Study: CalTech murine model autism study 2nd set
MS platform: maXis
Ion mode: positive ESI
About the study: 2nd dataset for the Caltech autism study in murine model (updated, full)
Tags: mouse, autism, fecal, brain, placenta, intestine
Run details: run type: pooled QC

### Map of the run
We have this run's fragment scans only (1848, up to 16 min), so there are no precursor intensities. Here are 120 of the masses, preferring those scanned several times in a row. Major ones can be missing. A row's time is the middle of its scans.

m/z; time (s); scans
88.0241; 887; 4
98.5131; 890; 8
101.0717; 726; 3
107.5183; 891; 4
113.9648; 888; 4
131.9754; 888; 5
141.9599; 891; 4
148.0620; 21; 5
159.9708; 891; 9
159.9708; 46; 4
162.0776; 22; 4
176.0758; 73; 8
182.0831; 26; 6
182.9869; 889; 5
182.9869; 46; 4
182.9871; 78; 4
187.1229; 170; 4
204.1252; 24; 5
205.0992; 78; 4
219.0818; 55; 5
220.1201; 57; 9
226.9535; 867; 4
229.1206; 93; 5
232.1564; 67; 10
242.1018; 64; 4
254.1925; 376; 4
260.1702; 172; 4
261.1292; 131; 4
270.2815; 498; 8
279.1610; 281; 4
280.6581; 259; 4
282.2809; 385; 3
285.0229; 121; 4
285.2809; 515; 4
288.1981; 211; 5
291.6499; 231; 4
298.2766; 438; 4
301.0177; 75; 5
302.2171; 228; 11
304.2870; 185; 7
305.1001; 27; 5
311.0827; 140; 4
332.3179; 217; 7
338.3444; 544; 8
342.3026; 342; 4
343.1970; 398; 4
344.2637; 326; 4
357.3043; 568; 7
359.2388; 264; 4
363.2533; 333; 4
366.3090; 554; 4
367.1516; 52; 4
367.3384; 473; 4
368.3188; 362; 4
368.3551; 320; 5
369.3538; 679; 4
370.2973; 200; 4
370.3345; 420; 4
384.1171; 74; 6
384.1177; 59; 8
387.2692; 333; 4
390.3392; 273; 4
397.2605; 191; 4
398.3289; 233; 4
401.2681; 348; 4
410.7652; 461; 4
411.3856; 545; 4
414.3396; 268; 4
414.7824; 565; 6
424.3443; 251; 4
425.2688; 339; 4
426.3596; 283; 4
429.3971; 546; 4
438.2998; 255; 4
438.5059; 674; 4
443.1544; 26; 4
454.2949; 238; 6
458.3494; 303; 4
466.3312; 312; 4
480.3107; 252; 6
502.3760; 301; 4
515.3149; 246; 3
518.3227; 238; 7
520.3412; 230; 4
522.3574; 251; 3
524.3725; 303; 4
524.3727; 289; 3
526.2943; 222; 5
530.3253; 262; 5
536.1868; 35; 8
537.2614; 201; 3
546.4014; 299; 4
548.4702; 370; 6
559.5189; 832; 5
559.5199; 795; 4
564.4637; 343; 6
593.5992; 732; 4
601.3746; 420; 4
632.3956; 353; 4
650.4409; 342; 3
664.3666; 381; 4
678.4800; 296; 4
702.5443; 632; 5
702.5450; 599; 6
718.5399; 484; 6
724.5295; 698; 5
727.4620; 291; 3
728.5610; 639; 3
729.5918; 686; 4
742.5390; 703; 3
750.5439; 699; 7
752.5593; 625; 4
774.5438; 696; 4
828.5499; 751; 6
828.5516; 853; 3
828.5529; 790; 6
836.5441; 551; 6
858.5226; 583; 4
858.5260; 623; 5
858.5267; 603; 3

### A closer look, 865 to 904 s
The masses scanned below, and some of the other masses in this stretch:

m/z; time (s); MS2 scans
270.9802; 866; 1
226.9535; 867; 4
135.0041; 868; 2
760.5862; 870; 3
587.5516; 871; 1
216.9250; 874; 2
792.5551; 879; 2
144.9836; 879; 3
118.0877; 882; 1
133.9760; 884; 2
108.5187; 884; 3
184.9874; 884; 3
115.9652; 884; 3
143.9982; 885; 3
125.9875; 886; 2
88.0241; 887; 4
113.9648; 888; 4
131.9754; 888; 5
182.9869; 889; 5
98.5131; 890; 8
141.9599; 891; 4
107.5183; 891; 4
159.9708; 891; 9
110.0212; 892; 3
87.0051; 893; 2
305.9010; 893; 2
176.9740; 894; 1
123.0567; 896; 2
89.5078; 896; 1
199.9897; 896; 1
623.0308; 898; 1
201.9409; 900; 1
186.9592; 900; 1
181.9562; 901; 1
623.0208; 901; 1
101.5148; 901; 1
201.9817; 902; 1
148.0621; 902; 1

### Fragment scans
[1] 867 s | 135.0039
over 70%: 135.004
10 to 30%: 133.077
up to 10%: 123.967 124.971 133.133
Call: Reads as inorganic or metal-containing ion. This scan alone may not settle the call. Estimated probability 0.77.

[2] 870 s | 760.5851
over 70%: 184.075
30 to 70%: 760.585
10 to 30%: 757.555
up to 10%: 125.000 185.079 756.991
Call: Tentatively the lipid PC 34:1 (C42H82NO8P, [M+H]+). This scan alone may not settle the call. Estimated probability 0.69.
Fragment ions:
- 125.000: C2H6O4P+
- 760.585: C42H83NO8P+ precursor

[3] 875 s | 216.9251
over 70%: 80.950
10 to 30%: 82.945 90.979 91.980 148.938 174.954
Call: Reads as salt cluster ion (C2O2ClF3Na3+). Estimated probability 0.97.

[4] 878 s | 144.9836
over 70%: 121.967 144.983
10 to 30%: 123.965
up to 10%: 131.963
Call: Reads as inorganic or metal-containing ion. This scan alone may not settle the call. Estimated probability 0.78.

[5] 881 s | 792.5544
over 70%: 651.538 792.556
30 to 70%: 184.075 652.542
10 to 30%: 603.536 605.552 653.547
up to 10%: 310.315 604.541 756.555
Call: The ion is C45H79NO8P+. Estimated probability 1.00.
Fragment ions:
- 184.075: C5H15NO4P+
- 310.315: C20H40NO+
- 792.556: C45H79NO8P+ precursor

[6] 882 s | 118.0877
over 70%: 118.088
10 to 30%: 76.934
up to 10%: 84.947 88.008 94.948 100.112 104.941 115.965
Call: Ion formula probably C5H12NO2+. This scan alone may not settle the call.

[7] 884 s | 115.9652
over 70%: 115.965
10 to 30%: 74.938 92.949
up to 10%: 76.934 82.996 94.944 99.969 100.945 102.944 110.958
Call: Reads as inorganic or metal-containing ion. Estimated probability 0.80.

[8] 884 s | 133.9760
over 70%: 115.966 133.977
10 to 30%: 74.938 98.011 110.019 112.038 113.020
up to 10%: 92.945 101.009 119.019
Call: Reads as inorganic or metal-containing ion. This scan alone may not settle the call. Estimated probability 0.78.

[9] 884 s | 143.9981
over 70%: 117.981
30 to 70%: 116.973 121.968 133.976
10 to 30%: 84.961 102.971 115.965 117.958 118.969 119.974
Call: Reads as inorganic or metal-containing ion. Estimated probability 0.80.

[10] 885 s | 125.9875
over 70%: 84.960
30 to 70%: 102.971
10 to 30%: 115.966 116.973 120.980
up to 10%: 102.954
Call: Reads as inorganic or metal-containing ion. Estimated probability 0.80.

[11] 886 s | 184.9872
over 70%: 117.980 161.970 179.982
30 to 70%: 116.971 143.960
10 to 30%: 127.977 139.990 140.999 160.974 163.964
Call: Reads as inorganic or metal-containing ion. Estimated probability 0.80.

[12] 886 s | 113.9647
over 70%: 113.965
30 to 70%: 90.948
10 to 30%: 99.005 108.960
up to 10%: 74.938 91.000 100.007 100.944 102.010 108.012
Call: Reads as inorganic or metal-containing ion. Estimated probability 0.80.

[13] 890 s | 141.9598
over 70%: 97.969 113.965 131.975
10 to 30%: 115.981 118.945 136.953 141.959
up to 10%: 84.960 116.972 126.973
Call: Reads as inorganic or metal-containing ion. Estimated probability 0.80.

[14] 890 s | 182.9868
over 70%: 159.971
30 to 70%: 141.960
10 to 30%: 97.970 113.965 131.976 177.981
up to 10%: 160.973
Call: Reads as inorganic or metal-containing ion. Estimated probability 0.80.

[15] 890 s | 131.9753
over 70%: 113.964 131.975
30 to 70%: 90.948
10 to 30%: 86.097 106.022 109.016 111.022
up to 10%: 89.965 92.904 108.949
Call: Reads as inorganic or metal-containing ion. Estimated probability 0.80.

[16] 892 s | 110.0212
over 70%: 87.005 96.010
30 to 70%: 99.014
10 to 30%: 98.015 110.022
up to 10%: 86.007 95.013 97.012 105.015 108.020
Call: Reads as inorganic or metal-containing ion. This scan alone may not settle the call. Estimated probability 0.89.

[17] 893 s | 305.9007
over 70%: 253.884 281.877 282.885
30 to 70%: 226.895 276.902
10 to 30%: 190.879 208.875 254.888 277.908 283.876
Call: Reads as inorganic or metal-containing ion. This scan alone may not settle the call. Estimated probability 0.77.

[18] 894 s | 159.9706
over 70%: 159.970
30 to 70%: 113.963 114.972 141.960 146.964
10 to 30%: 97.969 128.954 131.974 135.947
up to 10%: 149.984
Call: Reads as inorganic or metal-containing ion. Estimated probability 0.80.

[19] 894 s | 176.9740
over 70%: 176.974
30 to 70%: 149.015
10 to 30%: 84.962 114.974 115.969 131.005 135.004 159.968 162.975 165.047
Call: Reads as inorganic or metal-containing ion. This scan alone may not settle the call. Estimated probability 0.73.

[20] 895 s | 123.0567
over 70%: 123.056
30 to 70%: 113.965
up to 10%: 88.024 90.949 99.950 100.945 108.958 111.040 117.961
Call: Ion formula probably C6H7N2O+.

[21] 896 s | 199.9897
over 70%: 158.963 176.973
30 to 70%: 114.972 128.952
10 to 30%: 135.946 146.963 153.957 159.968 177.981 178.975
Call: Reads as inorganic or metal-containing ion. Estimated probability 0.80.

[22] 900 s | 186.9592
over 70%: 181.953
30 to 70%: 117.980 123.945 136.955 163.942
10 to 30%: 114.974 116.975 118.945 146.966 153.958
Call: Reads as inorganic or metal-containing ion. This scan alone may not settle the call. Estimated probability 0.78.

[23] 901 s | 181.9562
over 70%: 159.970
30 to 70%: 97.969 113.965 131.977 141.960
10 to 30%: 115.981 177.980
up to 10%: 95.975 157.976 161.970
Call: Reads as inorganic or metal-containing ion. Estimated probability 0.80.

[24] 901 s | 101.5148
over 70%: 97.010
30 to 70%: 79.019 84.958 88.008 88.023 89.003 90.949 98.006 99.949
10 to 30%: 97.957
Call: No formula scored well. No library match.

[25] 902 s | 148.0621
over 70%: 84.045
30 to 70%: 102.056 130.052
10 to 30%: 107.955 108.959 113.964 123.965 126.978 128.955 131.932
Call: [M+H]+ of C5H9NO4; best candidate, uncertain: glutamic acid, NC(CCC(=O)O)C(=O)O. Estimated probability 0.58.
Fragment ions:
- 84.045: C4H6NO+
- 102.056: C4H8NO2+
- 130.052: C5H8NO3+
Candidates for C5H9NO4 [M+H]+, with the chance of each:
- glutamic acid, NC(CCC(=O)O)C(=O)O, p=58%
- threo-beta-Methylaspartic acid, CC(C(=O)O)C(N)C(=O)O, p=7%
- 4-Hydroxyglutamate semialdehyde, NC(CC(O)C=O)C(=O)O, p=4%
- other, p=31%

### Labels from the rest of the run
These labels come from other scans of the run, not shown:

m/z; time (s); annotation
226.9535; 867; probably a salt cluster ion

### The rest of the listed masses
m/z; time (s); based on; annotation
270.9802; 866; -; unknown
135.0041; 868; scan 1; probably an inorganic or metal-containing ion
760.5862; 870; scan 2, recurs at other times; tentatively PC 34:1, C42H82NO8P [M+H]+ (perhaps background, or a peak's tail)
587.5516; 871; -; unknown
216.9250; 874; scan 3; probably a salt cluster ion
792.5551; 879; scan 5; C45H79NO8P+
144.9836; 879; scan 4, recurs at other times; probably an inorganic or metal-containing ion (perhaps background, or a peak's tail)
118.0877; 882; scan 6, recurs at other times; tentatively C5H12NO2+ (perhaps background, or a peak's tail)
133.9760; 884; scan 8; probably an inorganic or metal-containing ion
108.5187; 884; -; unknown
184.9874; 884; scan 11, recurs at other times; probably an inorganic or metal-containing ion (perhaps background, or a peak's tail)
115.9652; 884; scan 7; probably an inorganic or metal-containing ion
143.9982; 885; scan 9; probably an inorganic or metal-containing ion
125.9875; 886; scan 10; probably an inorganic or metal-containing ion
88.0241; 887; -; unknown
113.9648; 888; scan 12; probably an inorganic or metal-containing ion
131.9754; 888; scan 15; probably an inorganic or metal-containing ion
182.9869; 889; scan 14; probably an inorganic or metal-containing ion
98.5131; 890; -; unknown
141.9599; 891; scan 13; probably an inorganic or metal-containing ion
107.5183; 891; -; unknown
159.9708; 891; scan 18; probably an inorganic or metal-containing ion
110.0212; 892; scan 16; probably an inorganic or metal-containing ion
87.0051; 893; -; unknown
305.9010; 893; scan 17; probably an inorganic or metal-containing ion
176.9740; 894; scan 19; probably an inorganic or metal-containing ion
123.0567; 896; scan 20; tentatively C6H7N2O+
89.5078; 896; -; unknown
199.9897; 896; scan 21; probably an inorganic or metal-containing ion
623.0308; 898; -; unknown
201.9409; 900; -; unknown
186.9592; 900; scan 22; probably an inorganic or metal-containing ion
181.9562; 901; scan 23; probably an inorganic or metal-containing ion
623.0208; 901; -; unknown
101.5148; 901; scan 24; unknown
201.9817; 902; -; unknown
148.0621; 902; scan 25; tentatively glutamic acid, C5H9NO4 [M+H]+